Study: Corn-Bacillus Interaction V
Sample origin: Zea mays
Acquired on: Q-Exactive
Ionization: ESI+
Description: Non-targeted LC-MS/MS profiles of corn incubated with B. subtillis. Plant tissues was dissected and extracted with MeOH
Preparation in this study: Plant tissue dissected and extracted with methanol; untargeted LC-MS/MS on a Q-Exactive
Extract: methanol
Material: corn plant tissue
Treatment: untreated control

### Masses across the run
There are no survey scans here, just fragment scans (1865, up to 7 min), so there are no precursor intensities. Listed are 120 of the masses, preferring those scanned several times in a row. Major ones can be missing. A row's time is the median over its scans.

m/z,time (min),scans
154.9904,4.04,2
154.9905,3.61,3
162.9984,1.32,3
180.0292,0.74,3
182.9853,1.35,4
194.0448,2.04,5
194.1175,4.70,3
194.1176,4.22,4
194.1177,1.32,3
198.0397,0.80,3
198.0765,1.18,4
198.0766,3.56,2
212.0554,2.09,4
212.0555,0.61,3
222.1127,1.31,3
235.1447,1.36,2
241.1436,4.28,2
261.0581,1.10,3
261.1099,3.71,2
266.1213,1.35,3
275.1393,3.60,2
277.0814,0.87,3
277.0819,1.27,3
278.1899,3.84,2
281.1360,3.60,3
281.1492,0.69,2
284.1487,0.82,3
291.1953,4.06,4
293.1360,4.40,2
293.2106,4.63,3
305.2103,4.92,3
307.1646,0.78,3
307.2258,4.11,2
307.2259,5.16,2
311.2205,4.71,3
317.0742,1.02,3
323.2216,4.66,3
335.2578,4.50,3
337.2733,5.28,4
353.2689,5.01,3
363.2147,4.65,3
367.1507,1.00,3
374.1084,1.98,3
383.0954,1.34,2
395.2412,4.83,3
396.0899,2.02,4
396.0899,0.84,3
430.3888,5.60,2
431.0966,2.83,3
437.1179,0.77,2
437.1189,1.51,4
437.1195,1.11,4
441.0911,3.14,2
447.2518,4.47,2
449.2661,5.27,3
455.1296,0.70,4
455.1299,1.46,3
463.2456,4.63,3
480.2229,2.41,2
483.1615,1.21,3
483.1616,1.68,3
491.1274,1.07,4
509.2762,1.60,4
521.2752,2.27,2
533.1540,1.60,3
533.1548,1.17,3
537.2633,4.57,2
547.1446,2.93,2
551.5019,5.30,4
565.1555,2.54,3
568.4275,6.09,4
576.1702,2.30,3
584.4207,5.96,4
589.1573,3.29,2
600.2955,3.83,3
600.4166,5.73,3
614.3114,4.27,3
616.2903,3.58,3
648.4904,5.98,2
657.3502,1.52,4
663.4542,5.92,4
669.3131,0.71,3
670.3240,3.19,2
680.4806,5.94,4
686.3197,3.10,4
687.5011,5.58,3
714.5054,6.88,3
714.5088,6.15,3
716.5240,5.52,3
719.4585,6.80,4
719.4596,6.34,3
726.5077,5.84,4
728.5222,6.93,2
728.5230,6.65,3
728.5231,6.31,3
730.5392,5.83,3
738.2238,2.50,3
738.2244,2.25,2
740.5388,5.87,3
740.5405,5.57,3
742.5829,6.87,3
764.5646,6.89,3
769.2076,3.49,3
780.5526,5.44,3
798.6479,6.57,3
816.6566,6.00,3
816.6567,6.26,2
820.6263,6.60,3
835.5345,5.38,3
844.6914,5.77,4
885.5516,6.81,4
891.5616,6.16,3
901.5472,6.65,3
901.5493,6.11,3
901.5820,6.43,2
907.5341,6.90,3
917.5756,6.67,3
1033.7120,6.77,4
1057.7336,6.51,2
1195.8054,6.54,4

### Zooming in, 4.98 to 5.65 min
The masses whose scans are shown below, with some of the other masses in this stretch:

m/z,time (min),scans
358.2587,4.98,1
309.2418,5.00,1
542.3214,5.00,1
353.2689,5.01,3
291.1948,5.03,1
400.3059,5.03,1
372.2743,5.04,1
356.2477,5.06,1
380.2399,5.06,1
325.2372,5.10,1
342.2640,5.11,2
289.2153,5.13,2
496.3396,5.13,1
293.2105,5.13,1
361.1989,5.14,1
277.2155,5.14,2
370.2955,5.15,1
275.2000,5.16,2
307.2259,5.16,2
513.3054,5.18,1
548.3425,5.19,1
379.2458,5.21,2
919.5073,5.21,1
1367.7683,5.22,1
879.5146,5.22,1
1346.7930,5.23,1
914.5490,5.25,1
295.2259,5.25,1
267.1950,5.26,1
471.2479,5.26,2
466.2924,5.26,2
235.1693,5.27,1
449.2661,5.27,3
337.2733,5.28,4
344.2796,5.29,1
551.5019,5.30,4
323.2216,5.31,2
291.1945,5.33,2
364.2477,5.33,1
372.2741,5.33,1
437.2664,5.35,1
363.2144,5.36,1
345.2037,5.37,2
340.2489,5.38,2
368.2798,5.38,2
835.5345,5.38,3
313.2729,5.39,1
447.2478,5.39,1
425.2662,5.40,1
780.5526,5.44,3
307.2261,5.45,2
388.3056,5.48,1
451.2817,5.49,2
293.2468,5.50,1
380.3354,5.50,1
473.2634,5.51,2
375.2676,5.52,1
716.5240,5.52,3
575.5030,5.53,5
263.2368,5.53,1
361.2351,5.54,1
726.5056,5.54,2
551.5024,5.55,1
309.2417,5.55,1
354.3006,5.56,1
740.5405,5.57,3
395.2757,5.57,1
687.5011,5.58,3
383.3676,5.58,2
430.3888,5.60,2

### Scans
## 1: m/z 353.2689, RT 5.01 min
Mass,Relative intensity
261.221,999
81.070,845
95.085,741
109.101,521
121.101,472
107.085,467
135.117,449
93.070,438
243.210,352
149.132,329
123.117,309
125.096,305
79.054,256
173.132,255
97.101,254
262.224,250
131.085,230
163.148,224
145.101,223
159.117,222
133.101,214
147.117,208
Assigned product ions: 261.221 C18H29O+, 121.101 C9H13+, 109.101 C8H13+, 107.085 C8H11+, 95.085 C7H11+, 81.070 C6H9+. The ion is C21H37O4+.

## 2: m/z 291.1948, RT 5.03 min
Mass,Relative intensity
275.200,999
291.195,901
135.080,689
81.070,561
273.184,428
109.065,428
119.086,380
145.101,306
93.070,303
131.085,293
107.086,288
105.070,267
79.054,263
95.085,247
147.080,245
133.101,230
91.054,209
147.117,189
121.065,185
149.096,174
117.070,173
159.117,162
Peaks explained: 273.184 C18H25O2+, 145.101 C11H13+, 135.080 C9H11O+, 119.086 C9H11+, 109.065 C7H9O+, 81.070 C6H9+. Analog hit: 8-[3-oxo-2-[(E)-pent-2-enyl]cyclopenten-1-yl]octanoic acid | CCC=CCC1=C(CCCCCCCC(=O)O)CCC1=O | [M+H]+ | delta -2.0157 | -H2. Ion C18H27O3+, neutral C18H26O3. Reads as two fewer hydrogens (one more ring or double bond). The formula is firmer than the structure.

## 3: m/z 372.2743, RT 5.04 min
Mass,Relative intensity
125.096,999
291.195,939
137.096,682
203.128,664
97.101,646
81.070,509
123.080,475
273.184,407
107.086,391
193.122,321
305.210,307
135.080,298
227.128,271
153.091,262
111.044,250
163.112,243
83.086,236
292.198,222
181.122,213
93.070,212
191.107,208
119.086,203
C20H38NO5+; most likely C20H34O5 as [M+NH4]+. No structure assigned.

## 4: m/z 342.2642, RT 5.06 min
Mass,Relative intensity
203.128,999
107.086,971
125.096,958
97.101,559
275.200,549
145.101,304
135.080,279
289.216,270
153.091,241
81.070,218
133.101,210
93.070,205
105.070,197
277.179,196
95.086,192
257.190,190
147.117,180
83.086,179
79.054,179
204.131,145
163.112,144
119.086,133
Fragment formulas: 203.128 C10H19O4+, 107.086 C8H11+. C19H36NO4+; most likely C19H32O4 as [M+NH4]+. No structure assigned.

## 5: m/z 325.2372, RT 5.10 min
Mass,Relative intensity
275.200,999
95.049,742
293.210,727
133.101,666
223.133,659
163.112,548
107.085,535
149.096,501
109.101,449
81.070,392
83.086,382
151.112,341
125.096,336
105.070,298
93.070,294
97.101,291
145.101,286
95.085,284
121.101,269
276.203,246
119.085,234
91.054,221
Elutes with scan 4, and together they fit one molecule, C19H32O4, as [M+NH4]+ there and [M+H]+ here. A weak lead: FA 18:3;O2 methyl ester, C19H32O4, [M+H]+.

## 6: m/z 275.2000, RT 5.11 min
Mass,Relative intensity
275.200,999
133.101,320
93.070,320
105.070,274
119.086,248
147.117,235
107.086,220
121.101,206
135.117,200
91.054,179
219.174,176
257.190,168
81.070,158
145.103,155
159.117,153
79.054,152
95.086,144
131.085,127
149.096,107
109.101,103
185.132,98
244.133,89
The ion is C18H27O2+. Class: Fatty Acyls.

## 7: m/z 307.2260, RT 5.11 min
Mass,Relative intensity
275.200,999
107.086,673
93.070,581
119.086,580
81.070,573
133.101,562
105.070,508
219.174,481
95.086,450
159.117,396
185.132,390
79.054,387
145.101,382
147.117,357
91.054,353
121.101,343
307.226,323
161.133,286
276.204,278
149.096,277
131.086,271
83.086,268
Comes out with scan 5, and together they fit one molecule, C19H32O4, as [M+H]+ there and [M+H-H2O]+ here. That would make the ion C19H31O3+.

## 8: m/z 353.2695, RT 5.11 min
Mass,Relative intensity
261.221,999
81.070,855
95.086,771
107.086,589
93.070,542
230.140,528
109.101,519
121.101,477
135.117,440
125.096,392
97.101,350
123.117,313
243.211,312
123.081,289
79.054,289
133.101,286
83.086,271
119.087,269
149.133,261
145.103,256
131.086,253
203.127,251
C21H37O4+; most likely C21H36O4 as [M+H]+. No structure assigned.

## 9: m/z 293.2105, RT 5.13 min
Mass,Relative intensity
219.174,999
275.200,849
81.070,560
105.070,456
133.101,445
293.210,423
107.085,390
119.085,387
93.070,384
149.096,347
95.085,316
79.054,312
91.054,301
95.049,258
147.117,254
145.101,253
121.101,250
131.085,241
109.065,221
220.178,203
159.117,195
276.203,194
The ion is C18H29O3+. Possibly formed in the source.

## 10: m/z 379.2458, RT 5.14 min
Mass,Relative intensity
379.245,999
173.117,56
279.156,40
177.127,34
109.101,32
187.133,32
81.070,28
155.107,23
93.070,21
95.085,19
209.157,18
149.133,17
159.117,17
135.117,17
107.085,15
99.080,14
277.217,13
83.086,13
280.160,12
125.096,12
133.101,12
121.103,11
C20H36NaO5+; most likely C20H36O5 as [M+Na]+. No structure assigned. This ion alone may not settle the call.

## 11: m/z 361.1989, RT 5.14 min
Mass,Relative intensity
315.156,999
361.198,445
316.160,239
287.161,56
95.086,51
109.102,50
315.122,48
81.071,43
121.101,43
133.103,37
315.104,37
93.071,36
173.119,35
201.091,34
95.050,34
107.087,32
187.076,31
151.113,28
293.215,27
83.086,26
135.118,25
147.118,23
Peaks explained: 315.156 C17H24NaO4+, 287.161 C16H24NaO3+, 95.086 C7H11+, 81.071 C6H9+. C19H30NaO5+; most likely C19H30O5 as [M+Na]+. No structure assigned.

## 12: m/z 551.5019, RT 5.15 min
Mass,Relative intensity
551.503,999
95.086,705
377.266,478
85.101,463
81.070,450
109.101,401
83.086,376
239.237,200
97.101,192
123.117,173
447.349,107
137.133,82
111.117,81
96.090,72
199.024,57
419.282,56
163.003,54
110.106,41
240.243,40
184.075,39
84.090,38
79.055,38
The ion is C35H67O4+.

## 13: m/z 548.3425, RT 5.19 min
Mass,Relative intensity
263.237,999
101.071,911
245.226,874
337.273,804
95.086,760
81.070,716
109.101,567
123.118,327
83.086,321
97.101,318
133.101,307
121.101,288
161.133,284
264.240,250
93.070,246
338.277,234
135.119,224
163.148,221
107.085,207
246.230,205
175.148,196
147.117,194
Assigned product ions: 337.273 C21H37O3+, 263.237 C18H31O+, 245.226 C18H29+, 109.101 C8H13+, 95.086 C7H11+, 81.070 C6H9+. C27H50NO10+; most likely C27H46O10 as [M+NH4]+. No structure assigned.

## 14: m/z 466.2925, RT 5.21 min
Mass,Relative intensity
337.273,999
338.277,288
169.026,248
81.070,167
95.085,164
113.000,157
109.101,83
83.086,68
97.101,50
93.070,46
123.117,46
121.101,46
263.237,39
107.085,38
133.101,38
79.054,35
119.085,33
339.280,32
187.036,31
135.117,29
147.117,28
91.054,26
[M+NH4]+ of C22H41O7P; a weak lead is CCCCCC=CCC=CCCCCCCCC(=O)OCC(O)COP(=O)(O)OC or something close to it. Class: Glycerophospholipids.

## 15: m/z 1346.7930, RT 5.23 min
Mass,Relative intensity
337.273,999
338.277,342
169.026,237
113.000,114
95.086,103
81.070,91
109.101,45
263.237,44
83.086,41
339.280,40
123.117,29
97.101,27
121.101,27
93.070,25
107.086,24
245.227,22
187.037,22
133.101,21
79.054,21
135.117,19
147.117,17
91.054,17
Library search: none. No confident formula. By mass alone: 95.086 C7H11+, 81.070 C6H9+.

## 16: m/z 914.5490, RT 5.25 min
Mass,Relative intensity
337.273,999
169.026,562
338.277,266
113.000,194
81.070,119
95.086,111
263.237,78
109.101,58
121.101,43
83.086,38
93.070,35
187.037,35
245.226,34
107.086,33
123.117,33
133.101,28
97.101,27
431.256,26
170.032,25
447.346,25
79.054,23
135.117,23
Comes out with scan 14, and together they fit one molecule, C22H41O7P, as [M+NH4]+ there and [2M+NH4]+ here. The ion is then C44H86NO14P2+.

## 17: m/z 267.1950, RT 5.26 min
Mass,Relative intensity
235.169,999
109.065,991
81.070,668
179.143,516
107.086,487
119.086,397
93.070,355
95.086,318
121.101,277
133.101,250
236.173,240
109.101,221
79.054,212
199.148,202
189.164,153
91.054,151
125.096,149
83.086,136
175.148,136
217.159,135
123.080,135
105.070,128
A weak lead: FA 15:3;O methyl ester, C16H26O3, [M+H]+.

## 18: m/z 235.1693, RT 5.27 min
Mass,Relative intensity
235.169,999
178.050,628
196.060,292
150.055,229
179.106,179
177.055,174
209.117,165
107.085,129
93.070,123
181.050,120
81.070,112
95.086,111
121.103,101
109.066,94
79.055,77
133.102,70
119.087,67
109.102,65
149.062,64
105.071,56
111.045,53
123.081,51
The ion is C15H23O2+.

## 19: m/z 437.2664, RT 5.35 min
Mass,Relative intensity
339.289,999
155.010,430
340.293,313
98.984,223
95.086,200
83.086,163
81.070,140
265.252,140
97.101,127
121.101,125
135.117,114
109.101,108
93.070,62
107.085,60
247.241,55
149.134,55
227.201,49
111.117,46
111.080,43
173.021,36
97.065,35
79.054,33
Fragment formulas: 339.289 C21H39O3+, 155.010 C3H8O5P+, 98.984 H4O4P+, 95.086 C7H11+. C21H41O7P, seen as [M+H]+: LPA 18:1. The chain is known only by its carbons and double bonds.

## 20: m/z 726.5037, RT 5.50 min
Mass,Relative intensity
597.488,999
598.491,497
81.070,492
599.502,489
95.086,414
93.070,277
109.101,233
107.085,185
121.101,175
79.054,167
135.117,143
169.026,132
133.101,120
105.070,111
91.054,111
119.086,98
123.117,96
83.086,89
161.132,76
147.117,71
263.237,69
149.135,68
The ion is C38H74NNaO8P+. This ion alone may not settle the call.

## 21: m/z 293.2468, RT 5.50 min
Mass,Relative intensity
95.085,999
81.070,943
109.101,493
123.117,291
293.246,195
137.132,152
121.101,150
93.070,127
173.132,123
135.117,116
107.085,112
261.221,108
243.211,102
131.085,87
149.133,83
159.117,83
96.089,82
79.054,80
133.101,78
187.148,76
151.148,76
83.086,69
A weak lead: FA 18:3 methyl ester, C19H32O2, [M+H]+.

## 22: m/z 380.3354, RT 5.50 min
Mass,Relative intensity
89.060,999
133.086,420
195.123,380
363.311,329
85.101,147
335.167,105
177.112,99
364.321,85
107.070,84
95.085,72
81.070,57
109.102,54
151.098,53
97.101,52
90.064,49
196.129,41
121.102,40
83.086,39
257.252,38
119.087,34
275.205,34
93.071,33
Peaks explained: 363.311 C20H43O5+, 195.123 C8H19O5+. [M+NH4]+ of C20H42O5; probably 3,6,9,12-Tetraoxatetracosan-1-ol, CCCCCCCCCCCCOCCOCCOCCOCCO or a near isomer.

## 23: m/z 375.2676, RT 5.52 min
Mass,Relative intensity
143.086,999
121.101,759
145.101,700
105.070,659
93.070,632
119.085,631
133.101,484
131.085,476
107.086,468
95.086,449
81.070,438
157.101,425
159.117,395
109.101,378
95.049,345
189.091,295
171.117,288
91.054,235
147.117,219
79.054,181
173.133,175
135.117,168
Tentative composition C27H35O+.
Candidates, with the chance of each:
3-hydroxy-10'-apo-alpha-carotenal, CC(C=CC=O)=CC=CC=C(C)C=CC=C(C)C=CC1C(C)=CC(O)CC1(C)C as [M+H-H2O]+, p=0.13
CC(C=CC=O)=CC=CC=C(C)C=CC=C(C)C=CC1C(C)=CC=CC1(C)C as [M+H]+ (in silico), p=0.09
other, p=0.78

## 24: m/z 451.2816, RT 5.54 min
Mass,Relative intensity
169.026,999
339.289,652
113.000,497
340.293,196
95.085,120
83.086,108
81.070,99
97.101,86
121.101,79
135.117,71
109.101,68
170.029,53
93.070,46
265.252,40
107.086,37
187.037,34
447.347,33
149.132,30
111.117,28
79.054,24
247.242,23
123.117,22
[M+H]+ of C22H43O7P; a weak lead is CCCCCCCCC=CCCCCCCCC(=O)OCC(O)COP(=O)(O)OC or something close to it.

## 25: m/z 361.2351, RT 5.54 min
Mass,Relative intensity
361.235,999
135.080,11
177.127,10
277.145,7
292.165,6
Tentative composition C20H34NaO4+. This scan alone may not settle the call.

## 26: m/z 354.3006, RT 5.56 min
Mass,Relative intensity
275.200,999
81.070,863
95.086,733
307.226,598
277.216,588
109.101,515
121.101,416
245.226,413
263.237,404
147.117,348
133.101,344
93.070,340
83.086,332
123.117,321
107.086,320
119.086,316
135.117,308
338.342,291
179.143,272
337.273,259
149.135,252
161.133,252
Fragment formulas: 95.086 C7H11+, 81.070 C6H9+. C21H40NO3+; most likely C21H36O3 as [M+NH4]+. No structure assigned.

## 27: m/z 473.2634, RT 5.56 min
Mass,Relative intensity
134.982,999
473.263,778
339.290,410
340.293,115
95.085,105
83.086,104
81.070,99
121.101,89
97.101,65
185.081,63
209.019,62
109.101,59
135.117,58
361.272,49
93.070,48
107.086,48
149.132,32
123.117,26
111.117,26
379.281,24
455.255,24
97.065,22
Elutes with scan 24, and the two masses fit one molecule, C22H43O7P, as [M+H]+ there and [M+Na]+ here. [M+Na]+ of C22H43O7P; a weak lead is CCCCCCCCC=CCCCCCCCC(=O)OCC(O)COP(=O)(O)OC or something close to it. Class: Glycerophospholipids.
Candidates for C22H43O7P [M+Na]+, with the chance of each:
CCCCCCCCC=CCCCCCCCC(=O)OCC(O)COP(=O)(O)OC, p=0.36
CCCCCCCCC=CCCCCCCCC(=O)OC(CO)COP(=O)(O)OC, p=0.16
other, p=0.48

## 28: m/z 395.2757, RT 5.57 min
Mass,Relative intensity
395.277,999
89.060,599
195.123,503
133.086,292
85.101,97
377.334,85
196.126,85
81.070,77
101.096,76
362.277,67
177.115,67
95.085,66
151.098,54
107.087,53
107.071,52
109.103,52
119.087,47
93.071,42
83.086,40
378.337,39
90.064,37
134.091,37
A weak lead: MG 18:1;O, C21H40O5, [M+Na]+.

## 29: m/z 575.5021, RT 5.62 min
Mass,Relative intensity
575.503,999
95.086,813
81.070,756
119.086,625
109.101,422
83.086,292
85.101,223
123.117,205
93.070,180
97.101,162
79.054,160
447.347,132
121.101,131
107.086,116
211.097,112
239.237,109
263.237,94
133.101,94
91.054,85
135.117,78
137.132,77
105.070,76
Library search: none. Candidate ion formulas, none certain: C37H67O4+ 0.73. By mass alone: 119.086 C9H11+, 109.101 C8H13+, 95.086 C7H11+, 83.086 C6H11+, 81.070 C6H9+.

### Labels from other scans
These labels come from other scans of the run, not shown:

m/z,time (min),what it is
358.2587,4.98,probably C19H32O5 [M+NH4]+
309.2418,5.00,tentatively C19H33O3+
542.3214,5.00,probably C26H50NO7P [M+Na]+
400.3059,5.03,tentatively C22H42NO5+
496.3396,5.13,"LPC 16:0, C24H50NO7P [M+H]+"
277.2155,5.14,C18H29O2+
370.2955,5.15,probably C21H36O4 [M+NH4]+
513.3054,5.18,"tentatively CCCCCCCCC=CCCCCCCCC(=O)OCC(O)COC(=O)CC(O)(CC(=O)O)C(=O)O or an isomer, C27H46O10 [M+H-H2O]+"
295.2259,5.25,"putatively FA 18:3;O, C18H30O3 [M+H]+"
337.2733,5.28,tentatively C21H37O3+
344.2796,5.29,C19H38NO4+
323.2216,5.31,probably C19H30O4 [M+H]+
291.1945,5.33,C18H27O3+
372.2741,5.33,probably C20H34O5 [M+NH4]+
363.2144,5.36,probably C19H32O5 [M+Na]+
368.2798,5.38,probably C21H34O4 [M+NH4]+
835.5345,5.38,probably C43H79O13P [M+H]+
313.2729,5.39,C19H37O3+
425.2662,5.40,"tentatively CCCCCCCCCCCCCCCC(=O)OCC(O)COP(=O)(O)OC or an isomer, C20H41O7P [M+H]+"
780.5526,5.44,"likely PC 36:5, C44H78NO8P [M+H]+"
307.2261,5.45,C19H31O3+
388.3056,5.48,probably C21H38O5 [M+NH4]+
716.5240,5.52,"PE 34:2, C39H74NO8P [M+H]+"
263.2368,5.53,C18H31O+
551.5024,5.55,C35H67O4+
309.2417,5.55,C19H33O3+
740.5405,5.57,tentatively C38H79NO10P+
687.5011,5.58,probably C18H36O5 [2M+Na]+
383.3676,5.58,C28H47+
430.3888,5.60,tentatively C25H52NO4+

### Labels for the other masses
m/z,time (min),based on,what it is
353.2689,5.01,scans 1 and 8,probably C21H36O4 [M+H]+
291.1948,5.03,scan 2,probably C18H26O3 [M+H]+
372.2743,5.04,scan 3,probably C20H34O5 [M+NH4]+
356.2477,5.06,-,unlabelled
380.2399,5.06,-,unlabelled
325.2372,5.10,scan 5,"tentatively FA 18:3;O2 methyl ester, C19H32O4 [M+H]+"
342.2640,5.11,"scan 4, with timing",probably [M+NH4]+ of the molecule that gives 325.2372 (tentatively FA 18:3;O2 methyl ester)
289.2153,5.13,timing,probably [M+H-2H2O]+ of the molecule that gives 325.2372 (tentatively FA 18:3;O2 methyl ester)
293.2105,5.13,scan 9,C18H29O3+
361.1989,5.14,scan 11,probably C19H30O5 [M+Na]+
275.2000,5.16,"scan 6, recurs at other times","C18H27O2+ (perhaps background, or a peak's tail)"
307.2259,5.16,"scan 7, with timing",probably [M+H-H2O]+ of the molecule that gives 325.2372 (tentatively FA 18:3;O2 methyl ester)
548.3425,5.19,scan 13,probably C27H46O10 [M+NH4]+
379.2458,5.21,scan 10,probably C20H36O5 [M+Na]+
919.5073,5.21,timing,probably [2M+Na]+ of the molecule that gives 466.2924 (tentatively CCCCCC=CCC=CCCCCCCCC(=O)OCC(O)COP(=O)(O)OC or an isomer)
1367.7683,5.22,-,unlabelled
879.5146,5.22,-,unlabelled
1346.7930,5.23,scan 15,unlabelled
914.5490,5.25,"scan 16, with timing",probably [2M+NH4]+ of the molecule that gives 466.2924 (tentatively CCCCCC=CCC=CCCCCCCCC(=O)OCC(O)COP(=O)(O)OC or an isomer)
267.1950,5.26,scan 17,"tentatively FA 15:3;O methyl ester, C16H26O3 [M+H]+"
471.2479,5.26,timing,probably [M+Na]+ of the molecule that gives 466.2924 (tentatively CCCCCC=CCC=CCCCCCCCC(=O)OCC(O)COP(=O)(O)OC or an isomer)
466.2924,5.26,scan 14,"tentatively CCCCCC=CCC=CCCCCCCCC(=O)OCC(O)COP(=O)(O)OC or an isomer, C22H41O7P [M+NH4]+"
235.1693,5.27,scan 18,probably C15H23O2+
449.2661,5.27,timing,probably [M+H]+ of the molecule that gives 466.2924 (tentatively CCCCCC=CCC=CCCCCCCCC(=O)OCC(O)COP(=O)(O)OC or an isomer)
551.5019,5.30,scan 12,C35H67O4+
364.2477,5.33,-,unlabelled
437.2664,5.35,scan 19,"putatively LPA 18:1, C21H41O7P [M+H]+"
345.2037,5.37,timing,probably [M+Na]+ of the molecule that gives 323.2216 (C19H30O4)
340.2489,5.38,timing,probably [M+NH4]+ of the molecule that gives 323.2216 (C19H30O4)
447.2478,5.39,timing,probably [M+Na]+ of the molecule that gives 425.2662 (tentatively CCCCCCCCCCCCCCCC(=O)OCC(O)COP(=O)(O)OC or an isomer)
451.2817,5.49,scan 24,"tentatively CCCCCCCCC=CCCCCCCCC(=O)OCC(O)COP(=O)(O)OC or an isomer, C22H43O7P [M+H]+"
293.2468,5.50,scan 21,"tentatively FA 18:3 methyl ester, C19H32O2 [M+H]+"
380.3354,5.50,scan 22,"likely 3,6,9,12-Tetraoxatetracosan-1-ol or an isomer, C20H42O5 [M+NH4]+, usually a lab contaminant"
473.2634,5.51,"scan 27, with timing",probably [M+Na]+ of the molecule that gives 451.2817 (tentatively CCCCCCCCC=CCCCCCCCC(=O)OCC(O)COP(=O)(O)OC or an isomer)
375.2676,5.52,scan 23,tentatively C27H35O+
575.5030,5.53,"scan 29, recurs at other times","unlabelled (perhaps background, or a peak's tail)"
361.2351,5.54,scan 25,tentatively C20H34NaO4+
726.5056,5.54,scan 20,probably C38H74NNaO8P+
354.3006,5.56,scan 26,probably C21H36O3 [M+NH4]+
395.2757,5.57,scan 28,"tentatively MG 18:1;O, C21H40O5 [M+Na]+"

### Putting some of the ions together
- At 5.10 min, 4 masses probably come from one molecule, tentatively FA 18:3;O2 methyl ester (C19H32O4): 325.2372 [M+H]+, 342.2640 [M+NH4]+, 307.2259 [M+H-H2O]+ and 289.2153 [M+H-2H2O]+.
- At 5.26 min, 5 masses probably come from one molecule, tentatively CCCCCC=CCC=CCCCCCCCC(=O)OCC(O)COP(=O)(O)OC or an isomer (C22H41O7P): 466.2924 [M+NH4]+, 449.2661 [M+H]+, 471.2479 [M+Na]+, 919.5073 [2M+Na]+ and 914.5490 [2M+NH4]+.
- At 5.31 min, 3 masses probably come from one molecule, C19H30O4: 323.2216 [M+H]+, 345.2037 [M+Na]+ and 340.2489 [M+NH4]+.
- At 5.40 min, 2 masses probably come from one molecule, tentatively CCCCCCCCCCCCCCCC(=O)OCC(O)COP(=O)(O)OC or an isomer (C20H41O7P): 425.2662 [M+H]+ and 447.2478 [M+Na]+.
- At 5.49 min, 2 masses probably come from one molecule, tentatively CCCCCCCCC=CCCCCCCCC(=O)OCC(O)COP(=O)(O)OC or an isomer (C22H43O7P): 451.2817 [M+H]+ and 473.2634 [M+Na]+.